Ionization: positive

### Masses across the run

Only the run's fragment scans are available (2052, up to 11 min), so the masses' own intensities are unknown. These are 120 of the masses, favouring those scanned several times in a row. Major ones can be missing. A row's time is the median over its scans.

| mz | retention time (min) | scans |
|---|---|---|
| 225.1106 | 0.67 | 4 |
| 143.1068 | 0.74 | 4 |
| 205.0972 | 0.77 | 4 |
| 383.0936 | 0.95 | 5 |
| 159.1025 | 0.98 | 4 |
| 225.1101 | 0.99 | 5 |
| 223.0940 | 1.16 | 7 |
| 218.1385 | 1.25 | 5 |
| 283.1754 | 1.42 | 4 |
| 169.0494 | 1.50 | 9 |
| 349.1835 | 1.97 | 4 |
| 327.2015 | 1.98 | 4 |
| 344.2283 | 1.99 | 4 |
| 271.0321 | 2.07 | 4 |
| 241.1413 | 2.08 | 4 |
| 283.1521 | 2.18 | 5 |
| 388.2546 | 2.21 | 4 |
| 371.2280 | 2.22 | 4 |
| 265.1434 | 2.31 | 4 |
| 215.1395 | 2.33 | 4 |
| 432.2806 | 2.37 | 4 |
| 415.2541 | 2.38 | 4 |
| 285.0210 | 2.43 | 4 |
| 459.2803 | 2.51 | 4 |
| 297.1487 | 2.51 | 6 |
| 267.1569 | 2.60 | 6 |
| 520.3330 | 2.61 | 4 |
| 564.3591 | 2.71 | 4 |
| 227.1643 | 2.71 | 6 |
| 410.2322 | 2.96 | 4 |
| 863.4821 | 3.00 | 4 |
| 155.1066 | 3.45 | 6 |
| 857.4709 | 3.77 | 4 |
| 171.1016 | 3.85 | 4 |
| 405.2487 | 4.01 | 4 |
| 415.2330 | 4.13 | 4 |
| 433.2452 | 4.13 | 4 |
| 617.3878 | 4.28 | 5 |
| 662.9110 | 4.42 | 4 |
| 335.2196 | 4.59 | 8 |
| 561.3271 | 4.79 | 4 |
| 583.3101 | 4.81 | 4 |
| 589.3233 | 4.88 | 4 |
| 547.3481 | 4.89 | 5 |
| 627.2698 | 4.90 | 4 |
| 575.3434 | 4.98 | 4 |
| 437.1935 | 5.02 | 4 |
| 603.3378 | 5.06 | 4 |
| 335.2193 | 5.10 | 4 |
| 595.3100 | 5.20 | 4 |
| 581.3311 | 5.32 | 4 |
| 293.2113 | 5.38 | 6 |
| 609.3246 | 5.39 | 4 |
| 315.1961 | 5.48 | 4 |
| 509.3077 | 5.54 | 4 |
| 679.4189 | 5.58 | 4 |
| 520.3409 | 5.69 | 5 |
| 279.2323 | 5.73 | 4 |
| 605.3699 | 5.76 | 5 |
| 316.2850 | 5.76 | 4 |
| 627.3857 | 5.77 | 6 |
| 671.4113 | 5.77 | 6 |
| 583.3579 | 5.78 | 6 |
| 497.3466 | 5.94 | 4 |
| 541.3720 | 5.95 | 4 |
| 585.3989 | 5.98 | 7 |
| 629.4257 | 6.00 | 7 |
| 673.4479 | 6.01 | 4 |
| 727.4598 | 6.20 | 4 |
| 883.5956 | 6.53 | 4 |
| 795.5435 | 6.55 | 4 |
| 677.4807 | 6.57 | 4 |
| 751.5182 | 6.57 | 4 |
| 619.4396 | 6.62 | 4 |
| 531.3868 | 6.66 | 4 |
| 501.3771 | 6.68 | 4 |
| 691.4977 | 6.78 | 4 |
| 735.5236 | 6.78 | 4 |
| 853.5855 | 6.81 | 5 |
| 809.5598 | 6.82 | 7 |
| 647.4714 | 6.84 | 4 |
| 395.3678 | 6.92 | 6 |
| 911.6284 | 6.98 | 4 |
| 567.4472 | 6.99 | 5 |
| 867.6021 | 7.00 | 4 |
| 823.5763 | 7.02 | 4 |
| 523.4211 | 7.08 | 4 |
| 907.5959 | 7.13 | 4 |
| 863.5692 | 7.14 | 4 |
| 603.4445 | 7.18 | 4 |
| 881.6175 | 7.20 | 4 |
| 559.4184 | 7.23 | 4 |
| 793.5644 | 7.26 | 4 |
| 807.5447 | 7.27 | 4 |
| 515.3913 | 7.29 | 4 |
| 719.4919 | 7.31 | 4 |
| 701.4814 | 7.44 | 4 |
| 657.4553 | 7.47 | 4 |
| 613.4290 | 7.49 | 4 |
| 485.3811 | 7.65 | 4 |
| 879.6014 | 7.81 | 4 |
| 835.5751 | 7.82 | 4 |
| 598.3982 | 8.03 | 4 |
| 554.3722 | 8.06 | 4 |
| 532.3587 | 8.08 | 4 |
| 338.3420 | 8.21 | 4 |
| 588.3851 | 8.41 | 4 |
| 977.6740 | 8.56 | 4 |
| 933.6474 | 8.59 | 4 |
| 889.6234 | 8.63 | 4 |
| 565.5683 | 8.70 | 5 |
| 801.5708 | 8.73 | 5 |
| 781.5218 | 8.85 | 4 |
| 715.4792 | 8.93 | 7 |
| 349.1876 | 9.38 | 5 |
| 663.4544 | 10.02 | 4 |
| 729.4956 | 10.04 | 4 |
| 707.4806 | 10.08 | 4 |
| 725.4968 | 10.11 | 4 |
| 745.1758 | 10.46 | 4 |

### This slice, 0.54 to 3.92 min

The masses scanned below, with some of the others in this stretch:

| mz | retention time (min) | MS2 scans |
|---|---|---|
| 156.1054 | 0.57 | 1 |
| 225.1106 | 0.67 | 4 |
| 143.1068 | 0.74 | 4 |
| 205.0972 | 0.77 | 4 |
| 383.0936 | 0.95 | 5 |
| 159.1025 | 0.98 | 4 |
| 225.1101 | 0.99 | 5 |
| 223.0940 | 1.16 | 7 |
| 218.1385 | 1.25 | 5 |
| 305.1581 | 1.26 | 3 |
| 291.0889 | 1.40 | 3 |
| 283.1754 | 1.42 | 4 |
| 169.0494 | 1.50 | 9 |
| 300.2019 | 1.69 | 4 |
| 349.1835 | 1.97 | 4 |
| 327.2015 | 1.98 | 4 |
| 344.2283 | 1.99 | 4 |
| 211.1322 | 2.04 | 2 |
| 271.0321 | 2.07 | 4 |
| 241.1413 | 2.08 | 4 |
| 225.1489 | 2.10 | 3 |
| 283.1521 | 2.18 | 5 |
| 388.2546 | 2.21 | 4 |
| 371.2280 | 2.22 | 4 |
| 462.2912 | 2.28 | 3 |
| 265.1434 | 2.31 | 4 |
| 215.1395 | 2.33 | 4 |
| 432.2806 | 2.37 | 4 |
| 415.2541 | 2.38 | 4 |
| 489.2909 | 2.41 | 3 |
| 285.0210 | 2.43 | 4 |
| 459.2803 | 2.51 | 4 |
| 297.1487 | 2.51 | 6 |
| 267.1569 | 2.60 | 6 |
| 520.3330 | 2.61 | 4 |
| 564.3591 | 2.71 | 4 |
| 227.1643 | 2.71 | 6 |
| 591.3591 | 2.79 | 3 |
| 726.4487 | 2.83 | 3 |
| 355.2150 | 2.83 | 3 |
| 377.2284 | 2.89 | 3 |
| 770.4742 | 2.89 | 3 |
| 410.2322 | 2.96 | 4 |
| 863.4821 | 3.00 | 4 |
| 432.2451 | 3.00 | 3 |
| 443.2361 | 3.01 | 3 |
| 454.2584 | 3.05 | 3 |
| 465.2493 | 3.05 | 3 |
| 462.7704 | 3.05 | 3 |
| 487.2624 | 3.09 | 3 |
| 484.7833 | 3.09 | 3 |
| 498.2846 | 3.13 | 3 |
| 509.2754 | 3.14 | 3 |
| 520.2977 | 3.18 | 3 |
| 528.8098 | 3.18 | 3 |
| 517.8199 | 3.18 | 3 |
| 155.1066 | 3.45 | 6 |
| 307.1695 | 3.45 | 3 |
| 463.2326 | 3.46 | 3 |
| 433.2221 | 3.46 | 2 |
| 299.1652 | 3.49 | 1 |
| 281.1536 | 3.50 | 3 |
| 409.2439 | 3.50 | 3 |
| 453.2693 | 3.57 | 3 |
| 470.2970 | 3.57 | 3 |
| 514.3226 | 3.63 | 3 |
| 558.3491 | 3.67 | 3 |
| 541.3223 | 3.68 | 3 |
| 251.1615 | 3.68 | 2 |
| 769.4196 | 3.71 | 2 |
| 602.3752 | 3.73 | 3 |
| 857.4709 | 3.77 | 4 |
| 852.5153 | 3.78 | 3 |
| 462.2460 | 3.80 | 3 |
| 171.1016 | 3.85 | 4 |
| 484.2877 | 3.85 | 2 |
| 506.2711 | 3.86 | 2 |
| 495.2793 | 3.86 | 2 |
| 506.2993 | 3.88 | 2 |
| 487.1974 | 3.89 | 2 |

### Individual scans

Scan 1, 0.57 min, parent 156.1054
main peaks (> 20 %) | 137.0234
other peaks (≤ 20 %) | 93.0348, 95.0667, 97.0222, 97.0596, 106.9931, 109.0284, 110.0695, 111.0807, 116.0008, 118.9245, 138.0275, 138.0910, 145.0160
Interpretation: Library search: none. No confident formula.

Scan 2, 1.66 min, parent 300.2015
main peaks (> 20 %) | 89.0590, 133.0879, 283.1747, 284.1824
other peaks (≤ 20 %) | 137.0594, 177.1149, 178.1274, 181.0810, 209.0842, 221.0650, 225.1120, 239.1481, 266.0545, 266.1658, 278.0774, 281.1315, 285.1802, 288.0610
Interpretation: Ion formula C12H30NO7+; adduct and structure open. Estimated probability 1.00.
Peaks:
89.0590: C4H9O2+
137.0594: C8H9O2+
283.1747: C12H27O7+ (NH3 lost)

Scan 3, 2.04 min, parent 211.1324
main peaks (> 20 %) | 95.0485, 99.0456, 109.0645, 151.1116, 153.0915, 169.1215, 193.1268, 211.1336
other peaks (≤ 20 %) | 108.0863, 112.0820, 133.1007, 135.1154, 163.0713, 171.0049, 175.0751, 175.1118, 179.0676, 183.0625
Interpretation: Ion formula C12H19O3+; adduct and structure open. Estimated probability 0.94.
Candidates for C12H18O3 [M+H]+, with the chance of each:
3-[(E)-oct-1-enyl]oxolane-2,5-dione, CCCCCCC=CC1CC(=O)OC1=O 15%
Dihydro-3-(2-octenyl)-2,5-furandione, CCCCCC=CCC1CC(=O)OC1=O 4%
3-octylideneoxolane-2,5-dione, CCCCCCCC=C1CC(=O)OC1=O 4%
something else 77%
Peaks:
95.0485: C6H7O+
109.0645: C7H9O+
133.1007: C10H13+ (C2H6O3 lost)
151.1116: C10H15O+ (C2H4O2 lost)
153.0915: C9H13O2+ (C3H6O lost)
169.1215: C10H17O2+ (C2H2O lost)
175.1118: C12H15O+ (2 H2O lost)
211.1336: precursor

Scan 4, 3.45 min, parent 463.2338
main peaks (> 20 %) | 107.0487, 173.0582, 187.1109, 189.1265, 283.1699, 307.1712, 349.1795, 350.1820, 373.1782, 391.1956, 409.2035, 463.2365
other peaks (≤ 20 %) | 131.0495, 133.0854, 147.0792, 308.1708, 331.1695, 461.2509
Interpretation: Likely formula C25H34O8 ([M+H]+, ion C25H35O8+). Estimated probability 0.97.
Candidates for C25H34O8 [M+H]+, with the chance of each:
OCC1OC(OC(CCCCc2ccc(O)cc2)CCc2ccc(O)cc2)C(O)C(O)C1O 10%
something else 90%
Peaks:
107.0487: C7H7O+
131.0495: C9H7O+
133.0854: C6H13O3+
187.1109: C13H15O+
189.1265: C13H17O+
283.1699: C19H23O2+
331.1695: C23H23O2+
349.1795: C23H25O3+
373.1782: C25H25O3+
463.2365: precursor

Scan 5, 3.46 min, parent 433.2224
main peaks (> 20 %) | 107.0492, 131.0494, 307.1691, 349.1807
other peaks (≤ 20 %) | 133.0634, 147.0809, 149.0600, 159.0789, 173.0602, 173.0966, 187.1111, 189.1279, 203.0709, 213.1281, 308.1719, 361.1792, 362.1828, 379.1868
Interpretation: Likely formula C24H32O7 ([M+H]+, ion C24H33O7+). Estimated probability 0.99.
Peaks:
107.0492: C7H7O+
131.0494: C9H7O+
147.0809: C10H11O+
149.0600: C9H9O2+
173.0602: C11H9O2+
173.0966: C12H13O+
187.1111: C13H15O+
189.1279: C13H17O+
203.0709: C12H11O3+
307.1691: C21H23O2+
349.1807: C23H25O3+
361.1792: C24H25O3+

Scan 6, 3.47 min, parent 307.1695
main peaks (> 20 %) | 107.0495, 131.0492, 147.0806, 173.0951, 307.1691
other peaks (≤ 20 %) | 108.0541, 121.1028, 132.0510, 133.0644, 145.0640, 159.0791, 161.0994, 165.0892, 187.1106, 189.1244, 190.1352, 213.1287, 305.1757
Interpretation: Ion formula C21H23O2+; adduct and structure open. May be an in-source fragment. Estimated probability 0.98.
Peaks:
107.0495: C7H7O+
131.0492: C9H7O+
133.0644: C9H9O+
145.0640: C10H9O+
147.0806: C10H11O+
173.0951: C12H13O+
187.1106: C13H15O+
307.1691: precursor

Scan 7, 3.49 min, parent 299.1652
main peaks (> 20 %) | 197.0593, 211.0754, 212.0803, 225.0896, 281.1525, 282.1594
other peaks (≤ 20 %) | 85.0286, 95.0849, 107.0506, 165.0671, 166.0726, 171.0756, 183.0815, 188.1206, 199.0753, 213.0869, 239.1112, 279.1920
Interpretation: Likely formula C19H22O3 ([M+H]+, ion C19H23O3+). Estimated probability 0.93.
Candidates for C19H22O3 [M+H]+, with the chance of each:
Acerogenin B, Oc1ccc2cc1Oc1ccc(cc1)CCCCC(O)CC2 10%
Oc1ccc2cc1-c1cc(ccc1O)CCC(O)CCCC2 7%
acerogenin A, Oc1ccc2cc1Oc1ccc(cc1)CCC(O)CCCC2 6%
something else 77%
Peaks:
85.0286: C4H5O2+
95.0849: C7H11+
197.0593: C13H9O2+
199.0753: C13H11O2+
211.0754: C14H11O2+ (C5H12O lost)
225.0896: C15H13O2+ (C4H10O lost)
281.1525: C19H21O2+ (H2O lost)

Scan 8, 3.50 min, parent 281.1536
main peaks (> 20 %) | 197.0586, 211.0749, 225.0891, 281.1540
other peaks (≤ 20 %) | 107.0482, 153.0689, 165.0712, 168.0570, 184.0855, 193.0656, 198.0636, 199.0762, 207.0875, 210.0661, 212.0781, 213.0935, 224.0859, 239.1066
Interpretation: Appears at about the same time as scan 7, and the two masses fit one molecule, C19H22O3, as [M+H]+ there and [M+H-H2O]+ here. That would make the ion C19H21O2+.
Candidates for C19H20O2 [M+H]+, with the chance of each:
4-O-Methylhonokiol, C=CCc1ccc(O)c(-c2ccc(OC)c(CC=C)c2)c1 33%
6-prop-2-enoxy-1,5-bis(prop-2-enyl)naphthalen-2-ol, C=CCOc1ccc2c(CC=C)c(O)ccc2c1CC=C 13%
2-(2-methoxy-5-prop-2-enylphenyl)-4-prop-2-enylphenol, C=CCc1ccc(O)c(-c2cc(CC=C)ccc2OC)c1 8%
[1,1'-Biphenyl]-4-ol, 2'-methoxy-3,5'-di-2-propenyl-, C=CCc1ccc(OC)c(-c2ccc(O)c(CC=C)c2)c1 6%
4-(4-methoxy-3-prop-2-enylphenyl)-2-prop-2-enylphenol, C=CCc1cc(-c2ccc(OC)c(CC=C)c2)ccc1O 5%
something else 35%
Peaks:
107.0482: C7H7O+
153.0689: C12H9+
197.0586: C13H9O2+ (C6H12 lost)
211.0749: C14H11O2+ (C5H10 lost)
239.1066: C16H15O2+ (C3H6 lost)
281.1540: precursor

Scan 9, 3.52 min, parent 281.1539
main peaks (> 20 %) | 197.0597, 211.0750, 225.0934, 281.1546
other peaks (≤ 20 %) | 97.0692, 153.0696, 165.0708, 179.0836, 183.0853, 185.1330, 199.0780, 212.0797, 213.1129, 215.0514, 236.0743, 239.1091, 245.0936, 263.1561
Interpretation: Appears at about the same time as scan 7, and the two masses fit one molecule, C19H22O3, as [M+H]+ there and [M+H-H2O]+ here. So this ion is probably C19H21O2+.
Candidates for C19H20O2 [M+H]+, with the chance of each:
4-O-Methylhonokiol, C=CCc1ccc(O)c(-c2ccc(OC)c(CC=C)c2)c1 47%
[1,1'-Biphenyl]-4-ol, 2'-methoxy-3,5'-di-2-propenyl-, C=CCc1ccc(OC)c(-c2ccc(O)c(CC=C)c2)c1 5%
2-(2-methoxy-5-prop-2-enylphenyl)-4-prop-2-enylphenol, C=CCc1ccc(O)c(-c2cc(CC=C)ccc2OC)c1 5%
something else 43%
Peaks:
153.0696: C12H9+
185.1330: C14H17+ (C5H4O2 lost)
197.0597: C13H9O2+ (C6H12 lost)
211.0750: C14H11O2+ (C5H10 lost)
281.1546: precursor

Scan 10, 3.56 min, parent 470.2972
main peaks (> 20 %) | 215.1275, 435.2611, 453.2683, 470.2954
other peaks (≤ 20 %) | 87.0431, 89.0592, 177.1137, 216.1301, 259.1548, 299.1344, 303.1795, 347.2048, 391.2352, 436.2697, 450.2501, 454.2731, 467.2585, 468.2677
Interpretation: Likely formula C21H40O10 ([M+NH4]+, ion C21H44NO10+). Estimated probability 0.95.
Candidates for C21H40O10 [M+NH4]+, with the chance of each:
O=C(O)CCCCCCCC(=O)OCCOCCOCCOCCOCCOCCO (in silico) 17%
something else 83%
Peaks:
87.0431: C4H7O2+
89.0592: C4H9O2+
215.1275: C11H19O4+
453.2683: C21H41O10+ (NH3 lost)
470.2954: precursor

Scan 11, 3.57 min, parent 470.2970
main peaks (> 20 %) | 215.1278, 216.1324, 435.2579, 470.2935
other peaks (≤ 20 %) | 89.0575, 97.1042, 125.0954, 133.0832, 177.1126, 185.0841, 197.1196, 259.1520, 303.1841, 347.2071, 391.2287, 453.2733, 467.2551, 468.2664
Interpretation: Likely formula C21H40O10 ([M+NH4]+, ion C21H44NO10+). Estimated probability 0.93.
Candidates for C21H40O10 [M+NH4]+, with the chance of each:
O=C(O)CCCCCCCC(=O)OCCOCCOCCOCCOCCOCCO (in silico) 17%
something else 83%
Peaks:
215.1278: C11H19O4+
435.2579: C21H39O9+ (H2O + NH3 lost)
470.2935: precursor

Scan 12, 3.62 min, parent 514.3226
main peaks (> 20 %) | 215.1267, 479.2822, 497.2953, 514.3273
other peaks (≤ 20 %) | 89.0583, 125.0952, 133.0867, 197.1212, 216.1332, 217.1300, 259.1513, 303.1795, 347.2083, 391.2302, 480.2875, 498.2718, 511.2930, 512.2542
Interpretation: Likely formula C23H44O11 ([M+NH4]+, ion C23H48NO11+). Estimated probability 0.91.
Candidates for C23H44O11 [M+NH4]+, with the chance of each:
O=C(O)CCCCCCCC(=O)OCCOCCOCCOCCOCCOCCOCCO (in silico) 20%
something else 80%
Peaks:
125.0952: C8H13O+
133.0867: C6H13O3+
215.1267: C11H19O4+
479.2822: C23H43O10+ (H2O + NH3 lost)
497.2953: C23H45O11+ (NH3 lost)
514.3273: precursor

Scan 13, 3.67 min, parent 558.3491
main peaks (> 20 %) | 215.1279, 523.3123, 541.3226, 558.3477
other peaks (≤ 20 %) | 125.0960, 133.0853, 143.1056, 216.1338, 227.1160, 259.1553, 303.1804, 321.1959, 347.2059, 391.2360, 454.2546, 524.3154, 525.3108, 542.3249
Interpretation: Likely formula C25H48O12 ([M+NH4]+, ion C25H52NO12+). Estimated probability 0.94.
Candidates for C25H48O12 [M+NH4]+, with the chance of each:
O=C(O)CCCCCCCC(=O)OCCOCCOCCOCCOCCOCCOCCOCCO (in silico) 15%
O=C(CCCCCCCC(=O)OCCOCCOCCOCCO)OCCOCCOCCOCCO (in silico) 6%
something else 79%
Peaks:
125.0960: C8H13O+
133.0853: C6H13O3+
143.1056: C8H15O2+
215.1279: C11H19O4+
259.1553: C16H21NO2+•
303.1804: C15H27O6+
523.3123: C25H47O11+ (H2O + NH3 lost)
541.3226: C25H49O12+ (NH3 lost)
558.3477: precursor

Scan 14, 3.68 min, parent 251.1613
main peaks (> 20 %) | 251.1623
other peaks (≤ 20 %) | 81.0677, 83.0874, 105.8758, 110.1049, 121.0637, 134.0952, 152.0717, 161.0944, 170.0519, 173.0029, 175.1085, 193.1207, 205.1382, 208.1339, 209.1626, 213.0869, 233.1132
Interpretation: Ion formula probably C13H24NaO3+. A better scan would help confirm this.

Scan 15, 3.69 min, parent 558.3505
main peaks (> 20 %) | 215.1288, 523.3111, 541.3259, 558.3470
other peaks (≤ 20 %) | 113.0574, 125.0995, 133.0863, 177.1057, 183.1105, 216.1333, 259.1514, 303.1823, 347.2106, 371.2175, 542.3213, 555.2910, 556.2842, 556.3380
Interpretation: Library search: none. No confident formula. Precursor loses H2O + NH3 to 523.3111. By mass alone: 133.0863 C6H13O3+.

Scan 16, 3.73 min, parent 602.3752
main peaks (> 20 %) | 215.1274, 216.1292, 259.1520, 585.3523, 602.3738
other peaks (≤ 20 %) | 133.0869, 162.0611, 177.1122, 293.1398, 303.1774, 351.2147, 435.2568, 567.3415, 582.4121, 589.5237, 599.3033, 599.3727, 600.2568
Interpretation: Ion formula probably C27H56NO13+. A better scan would help confirm this.

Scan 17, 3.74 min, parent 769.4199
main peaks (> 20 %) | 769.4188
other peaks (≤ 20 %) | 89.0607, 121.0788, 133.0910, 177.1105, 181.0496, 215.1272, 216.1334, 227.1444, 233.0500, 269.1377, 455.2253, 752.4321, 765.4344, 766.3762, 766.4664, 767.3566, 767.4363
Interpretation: Ion formula probably C34H66NaO17+. This ion alone may not settle the call.

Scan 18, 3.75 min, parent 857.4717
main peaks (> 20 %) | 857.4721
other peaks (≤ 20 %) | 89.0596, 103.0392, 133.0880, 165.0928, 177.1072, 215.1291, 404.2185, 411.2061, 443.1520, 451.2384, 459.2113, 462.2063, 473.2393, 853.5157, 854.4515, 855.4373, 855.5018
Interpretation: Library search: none. No confident formula. By mass alone: 103.0392 C4H7O3+, 89.0596 C4H9O2+. Commonly read as 89.0596 (polyethylene glycol unit), though other structures fit.

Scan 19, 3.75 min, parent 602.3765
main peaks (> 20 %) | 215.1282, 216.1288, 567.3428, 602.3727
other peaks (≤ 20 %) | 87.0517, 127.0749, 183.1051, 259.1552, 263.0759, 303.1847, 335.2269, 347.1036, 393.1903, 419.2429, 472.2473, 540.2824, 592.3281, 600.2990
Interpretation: Ion formula probably C27H56NO13+. A better scan would help confirm this. Estimated probability 0.73.
Candidates for C27H52O13 [M+NH4]+, with the chance of each:
C#CCOCCOCCOCCOCCOCCOCCOCCOCCOCCOCCOCCOCCO 27%
something else 73%
Peaks:
127.0749: C7H11O2+
215.1282: C11H19O4+
259.1552: C16H21NO2+•
263.0759: C10H15O8+
602.3727: precursor

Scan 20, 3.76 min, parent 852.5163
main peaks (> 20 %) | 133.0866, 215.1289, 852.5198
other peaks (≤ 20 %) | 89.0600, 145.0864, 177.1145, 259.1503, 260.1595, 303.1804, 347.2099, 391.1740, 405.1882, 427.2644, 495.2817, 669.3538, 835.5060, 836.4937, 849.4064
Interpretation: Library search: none. No confident formula. By mass alone: 89.0600 C4H9O2+. Commonly read as 89.0600 (polyethylene glycol unit), though other structures fit.

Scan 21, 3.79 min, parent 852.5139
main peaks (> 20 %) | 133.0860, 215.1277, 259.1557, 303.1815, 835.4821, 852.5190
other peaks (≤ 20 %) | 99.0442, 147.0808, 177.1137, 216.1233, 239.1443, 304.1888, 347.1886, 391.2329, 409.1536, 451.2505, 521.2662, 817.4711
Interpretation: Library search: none. No confident formula. By mass alone: 133.0860 C6H13O3+, 99.0442 C5H7O2+. Commonly read as 133.0860 (polyethylene glycol unit), though other structures fit.

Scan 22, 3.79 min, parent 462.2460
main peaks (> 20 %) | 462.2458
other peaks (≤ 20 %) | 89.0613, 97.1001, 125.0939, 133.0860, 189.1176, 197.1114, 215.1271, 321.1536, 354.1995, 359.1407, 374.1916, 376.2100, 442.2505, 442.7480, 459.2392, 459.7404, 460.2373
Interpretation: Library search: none. No confident formula. By mass alone: 133.0860 C6H13O3+. Commonly read as 133.0860 (polyethylene glycol unit), though other structures fit.

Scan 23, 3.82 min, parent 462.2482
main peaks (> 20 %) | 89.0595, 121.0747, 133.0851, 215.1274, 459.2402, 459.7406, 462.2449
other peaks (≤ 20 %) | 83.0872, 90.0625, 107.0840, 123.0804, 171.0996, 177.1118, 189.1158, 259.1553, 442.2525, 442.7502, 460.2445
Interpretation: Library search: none. Ranked ion formulas (unconfirmed): C25H36NO7+, score 0.12. By mass alone: 123.0804 C8H11O+, 89.0595 C4H9O2+. Commonly read as 89.0595 (polyethylene glycol unit), though other structures fit.

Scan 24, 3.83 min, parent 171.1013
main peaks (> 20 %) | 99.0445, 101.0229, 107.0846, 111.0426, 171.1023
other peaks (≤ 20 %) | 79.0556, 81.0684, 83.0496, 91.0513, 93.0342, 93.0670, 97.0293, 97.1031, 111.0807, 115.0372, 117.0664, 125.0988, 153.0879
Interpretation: Likely formula C9H14O3 ([M+H]+, ion C9H15O3+). A better scan would help confirm this. Estimated probability 0.70.
Peaks:
83.0496: C5H7O+ (C4H8O2 lost)
93.0342: C6H5O+
99.0445: C5H7O2+ (C4H8O lost)
101.0229: C4H5O3+ (C5H10 lost)
107.0846: C8H11+ (CH2O2 + H2O lost)
111.0807: C7H11O+ (C2H4O2 lost)
171.1023: precursor

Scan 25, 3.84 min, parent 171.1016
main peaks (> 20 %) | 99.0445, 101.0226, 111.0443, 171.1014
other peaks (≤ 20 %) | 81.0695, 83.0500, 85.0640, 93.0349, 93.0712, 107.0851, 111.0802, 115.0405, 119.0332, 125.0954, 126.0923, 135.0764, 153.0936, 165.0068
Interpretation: Likely formula C9H14O3 ([M+H]+, ion C9H15O3+). Estimated probability 0.94.
Peaks:
81.0695: C6H9+ (C3H6O3 lost)
85.0640: C5H9O+ (C4H6O2 lost)
99.0445: C5H7O2+ (C4H8O lost)
101.0226: C4H5O3+ (C5H10 lost)
107.0851: C8H11+ (CH2O2 + H2O lost)
111.0443: C6H7O2+ (C3H8O lost)
111.0802: C7H11O+ (C2H4O2 lost)
125.0954: C8H13O+ (CH2O2 lost)
171.1014: precursor

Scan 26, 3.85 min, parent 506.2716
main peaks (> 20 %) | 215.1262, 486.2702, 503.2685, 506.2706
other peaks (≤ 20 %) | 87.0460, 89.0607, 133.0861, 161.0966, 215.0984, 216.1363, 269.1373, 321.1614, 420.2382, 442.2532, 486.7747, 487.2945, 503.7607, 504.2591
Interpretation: Ion formula probably C25H41NNaO8+. This ion alone may not settle the call.

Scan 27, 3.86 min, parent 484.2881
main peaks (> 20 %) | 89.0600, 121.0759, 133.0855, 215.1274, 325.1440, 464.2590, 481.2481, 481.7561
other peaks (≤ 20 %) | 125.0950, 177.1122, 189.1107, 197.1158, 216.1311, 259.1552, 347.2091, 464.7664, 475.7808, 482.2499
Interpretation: Ion formula probably C25H42NO8+. A better scan would help confirm this.

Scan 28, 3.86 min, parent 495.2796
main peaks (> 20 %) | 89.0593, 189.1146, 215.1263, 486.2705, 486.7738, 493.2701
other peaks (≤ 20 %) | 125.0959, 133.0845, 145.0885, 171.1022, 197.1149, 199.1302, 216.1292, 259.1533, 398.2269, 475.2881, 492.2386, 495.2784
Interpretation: Ion formula probably C23H43O11+. A better scan would help confirm this. Much of the strong signal is not assigned to this ion.

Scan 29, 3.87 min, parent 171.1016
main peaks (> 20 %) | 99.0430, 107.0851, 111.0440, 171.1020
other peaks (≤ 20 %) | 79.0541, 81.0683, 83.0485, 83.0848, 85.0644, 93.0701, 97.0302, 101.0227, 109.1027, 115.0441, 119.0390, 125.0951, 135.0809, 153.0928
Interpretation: Likely formula C9H14O3 ([M+H]+, ion C9H15O3+). Estimated probability 0.93.
Peaks:
79.0541: C6H7+ (C3H8O3 lost)
83.0485: C5H7O+ (C4H8O2 lost)
83.0848: C6H11+ (C3H4O3 lost)
85.0644: C5H9O+ (C4H6O2 lost)
93.0701: C7H9+ (C2H6O3 lost)
99.0430: C5H7O2+ (C4H8O lost)
101.0227: C4H5O3+ (C5H10 lost)
107.0851: C8H11+ (CH2O2 + H2O lost)
111.0440: C6H7O2+ (C3H8O lost)
125.0951: C8H13O+ (CH2O2 lost)
135.0809: C9H11O+ (2 H2O lost)
171.1020: precursor

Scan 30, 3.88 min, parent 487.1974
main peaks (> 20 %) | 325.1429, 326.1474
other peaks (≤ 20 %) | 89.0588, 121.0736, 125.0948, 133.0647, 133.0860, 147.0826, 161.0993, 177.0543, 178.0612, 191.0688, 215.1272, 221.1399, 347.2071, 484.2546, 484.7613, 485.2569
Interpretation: Ion formula probably C26H31O9+. A better scan would help confirm this. Estimated probability 0.84.
Peaks:
89.0588: C4H9O2+
133.0647: C9H9O+
133.0860: C6H13O3+
177.0543: C10H9O3+
215.1272: C11H19O4+
325.1429: C20H21O4+

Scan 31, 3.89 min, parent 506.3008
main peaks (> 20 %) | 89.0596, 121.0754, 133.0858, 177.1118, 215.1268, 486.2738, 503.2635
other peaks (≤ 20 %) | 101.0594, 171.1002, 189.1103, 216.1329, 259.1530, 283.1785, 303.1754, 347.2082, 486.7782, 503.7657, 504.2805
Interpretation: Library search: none. No confident formula. By mass alone: 133.0858 C6H13O3+, 121.0754 C7H9N2+, 101.0594 C5H9O2+, 89.0596 C4H9O2+. Commonly read as 133.0858 (polyethylene glycol unit), 89.0596 (polyethylene glycol unit), though other structures fit.

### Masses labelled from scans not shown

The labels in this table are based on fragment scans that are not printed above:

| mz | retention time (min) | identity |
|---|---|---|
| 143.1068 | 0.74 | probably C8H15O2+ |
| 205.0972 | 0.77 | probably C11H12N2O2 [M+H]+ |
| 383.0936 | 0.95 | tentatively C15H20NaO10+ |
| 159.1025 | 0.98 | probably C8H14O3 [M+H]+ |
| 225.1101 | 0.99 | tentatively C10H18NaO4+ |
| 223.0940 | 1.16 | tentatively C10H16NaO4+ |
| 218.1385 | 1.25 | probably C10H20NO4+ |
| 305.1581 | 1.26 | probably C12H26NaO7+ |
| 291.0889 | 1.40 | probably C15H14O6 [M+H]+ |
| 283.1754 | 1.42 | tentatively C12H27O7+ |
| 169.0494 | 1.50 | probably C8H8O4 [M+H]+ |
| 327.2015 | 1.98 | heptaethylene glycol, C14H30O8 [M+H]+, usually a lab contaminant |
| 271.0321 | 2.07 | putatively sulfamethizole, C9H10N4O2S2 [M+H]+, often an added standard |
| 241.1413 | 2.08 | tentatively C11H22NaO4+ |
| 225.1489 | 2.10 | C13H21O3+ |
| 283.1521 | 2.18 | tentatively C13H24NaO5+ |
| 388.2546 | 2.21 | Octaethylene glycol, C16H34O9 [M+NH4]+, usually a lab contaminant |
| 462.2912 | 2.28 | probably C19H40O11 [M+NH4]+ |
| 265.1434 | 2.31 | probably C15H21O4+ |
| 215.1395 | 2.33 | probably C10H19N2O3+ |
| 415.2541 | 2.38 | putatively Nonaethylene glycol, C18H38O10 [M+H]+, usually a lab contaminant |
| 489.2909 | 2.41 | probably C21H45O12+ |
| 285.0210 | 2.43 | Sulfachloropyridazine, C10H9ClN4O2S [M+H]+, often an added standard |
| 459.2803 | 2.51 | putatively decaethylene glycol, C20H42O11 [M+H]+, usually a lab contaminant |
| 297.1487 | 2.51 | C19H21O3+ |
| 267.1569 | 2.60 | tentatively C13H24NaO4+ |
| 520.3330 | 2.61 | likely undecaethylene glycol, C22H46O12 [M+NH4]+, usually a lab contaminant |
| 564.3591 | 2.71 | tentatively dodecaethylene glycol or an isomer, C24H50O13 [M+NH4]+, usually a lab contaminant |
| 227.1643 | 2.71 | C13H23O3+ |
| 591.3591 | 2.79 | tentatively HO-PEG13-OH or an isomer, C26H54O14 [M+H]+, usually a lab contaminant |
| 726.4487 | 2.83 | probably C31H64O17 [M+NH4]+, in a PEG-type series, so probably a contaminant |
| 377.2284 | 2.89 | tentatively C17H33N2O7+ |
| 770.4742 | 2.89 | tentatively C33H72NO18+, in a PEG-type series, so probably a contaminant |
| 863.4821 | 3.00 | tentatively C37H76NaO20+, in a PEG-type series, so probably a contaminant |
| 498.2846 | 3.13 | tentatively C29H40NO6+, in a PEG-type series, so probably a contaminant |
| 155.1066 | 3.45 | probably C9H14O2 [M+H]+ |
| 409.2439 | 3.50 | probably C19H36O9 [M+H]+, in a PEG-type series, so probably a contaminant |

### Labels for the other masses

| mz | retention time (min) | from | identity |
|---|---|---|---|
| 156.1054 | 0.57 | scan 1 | unassigned |
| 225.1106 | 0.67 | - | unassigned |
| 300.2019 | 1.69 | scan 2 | C12H30NO7+ |
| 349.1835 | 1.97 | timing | probably [M+Na]+ of the molecule that gives 327.2015 (heptaethylene glycol), usually a lab contaminant |
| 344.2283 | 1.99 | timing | probably [M+NH4]+ of the molecule that gives 327.2015 (heptaethylene glycol), usually a lab contaminant |
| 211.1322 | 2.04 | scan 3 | C12H19O3+ |
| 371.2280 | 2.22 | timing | probably [M+H]+ of the molecule that gives 388.2546 (Octaethylene glycol), usually a lab contaminant |
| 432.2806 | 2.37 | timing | probably [M+NH4]+ of the molecule that gives 415.2541 (putatively Nonaethylene glycol), usually a lab contaminant |
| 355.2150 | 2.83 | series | likely a PEG-type polymer or detergent, one of a series 44.026 Da apart in neutral mass |
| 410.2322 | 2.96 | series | likely a PEG-type polymer or detergent, one of a series 44.026 Da apart in neutral mass |
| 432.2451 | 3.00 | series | likely a PEG-type polymer or detergent, one of a series 44.026 Da apart in neutral mass |
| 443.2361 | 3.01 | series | likely a PEG-type polymer or detergent, one of a series 44.026 Da apart in neutral mass |
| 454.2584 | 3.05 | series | likely a PEG-type polymer or detergent, one of a series 44.026 Da apart in neutral mass |
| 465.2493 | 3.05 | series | likely a PEG-type polymer or detergent, one of a series 44.026 Da apart in neutral mass |
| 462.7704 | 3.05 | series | likely a PEG-type polymer or detergent, one of a series 44.026 Da apart in neutral mass |
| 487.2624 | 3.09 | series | likely a PEG-type polymer or detergent, one of a series 44.026 Da apart in neutral mass |
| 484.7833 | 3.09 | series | likely a PEG-type polymer or detergent, one of a series 44.026 Da apart in neutral mass |
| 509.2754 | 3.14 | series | likely a PEG-type polymer or detergent, one of a series 44.026 Da apart in neutral mass |
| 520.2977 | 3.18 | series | likely a PEG-type polymer or detergent, one of a series 44.026 Da apart in neutral mass |
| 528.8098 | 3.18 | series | likely a PEG-type polymer or detergent, one of a series 44.026 Da apart in neutral mass |
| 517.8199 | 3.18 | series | likely a PEG-type polymer or detergent, one of a series 44.026 Da apart in neutral mass |
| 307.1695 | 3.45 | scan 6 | C21H23O2+ |
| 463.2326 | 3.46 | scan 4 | probably C25H34O8 [M+H]+ |
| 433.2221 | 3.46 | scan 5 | probably C24H32O7 [M+H]+ |
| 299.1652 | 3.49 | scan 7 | probably C19H22O3 [M+H]+ |
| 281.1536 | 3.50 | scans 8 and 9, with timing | probably [M+H-H2O]+ of the molecule that gives 299.1652 (C19H22O3) |
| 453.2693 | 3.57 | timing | probably [M+H]+ of the molecule that gives 470.2970 (C21H40O10), in a PEG-type series, so probably a contaminant |
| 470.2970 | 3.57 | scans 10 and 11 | probably C21H40O10 [M+NH4]+, in a PEG-type series, so probably a contaminant |
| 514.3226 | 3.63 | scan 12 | probably C23H44O11 [M+NH4]+, in a PEG-type series, so probably a contaminant |
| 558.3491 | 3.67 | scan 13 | probably C25H48O12 [M+NH4]+, in a PEG-type series, so probably a contaminant |
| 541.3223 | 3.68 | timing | probably [M+H]+ of the molecule that gives 558.3491 (C25H48O12), in a PEG-type series, so probably a contaminant |
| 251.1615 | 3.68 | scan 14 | tentatively C13H24NaO3+ |
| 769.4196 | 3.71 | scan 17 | tentatively C34H66NaO17+, in a PEG-type series, so probably a contaminant |
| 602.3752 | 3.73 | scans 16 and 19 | tentatively C27H56NO13+, in a PEG-type series, so probably a contaminant |
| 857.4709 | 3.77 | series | likely a PEG-type polymer or detergent, one of a series 44.026 Da apart in neutral mass |
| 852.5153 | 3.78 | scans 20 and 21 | unassigned |
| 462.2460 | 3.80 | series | likely a PEG-type polymer or detergent, one of a series 44.026 Da apart in neutral mass |
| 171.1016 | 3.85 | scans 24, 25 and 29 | probably C9H14O3 [M+H]+ |
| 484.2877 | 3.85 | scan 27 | tentatively C25H42NO8+ |
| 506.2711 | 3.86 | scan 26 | tentatively C25H41NNaO8+, in a PEG-type series, so probably a contaminant |
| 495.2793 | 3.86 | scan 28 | tentatively C23H43O11+ (the spectrum may be mixed), in a PEG-type series, so probably a contaminant |
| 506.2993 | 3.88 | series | likely a PEG-type polymer or detergent, one of a series 44.026 Da apart in neutral mass |
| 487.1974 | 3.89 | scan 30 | tentatively C26H31O9+ |

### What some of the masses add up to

- At 1.98 min, 3 masses probably come from one molecule, heptaethylene glycol (C14H30O8), usually a lab contaminant: 327.2015 [M+H]+, 349.1835 [M+Na]+ and 344.2283 [M+NH4]+.
- At 2.21 min, 2 masses probably come from one molecule, Octaethylene glycol (C16H34O9), usually a lab contaminant: 388.2546 [M+NH4]+ and 371.2280 [M+H]+.
- At 2.38 min, 2 masses probably come from one molecule, putatively Nonaethylene glycol (C18H38O10), usually a lab contaminant: 415.2541 [M+H]+ and 432.2806 [M+NH4]+.
- At 3.49 min, 2 masses probably come from one molecule, C19H22O3: 299.1652 [M+H]+ and 281.1536 [M+H-H2O]+.
- At 3.57 min, 2 masses probably come from one molecule, C21H40O10, in a PEG-type series, so probably a contaminant: 470.2970 [M+NH4]+ and 453.2693 [M+H]+.
- At 3.67 min, 2 masses probably come from one molecule, C25H48O12, in a PEG-type series, so probably a contaminant: 558.3491 [M+NH4]+ and 541.3223 [M+H]+.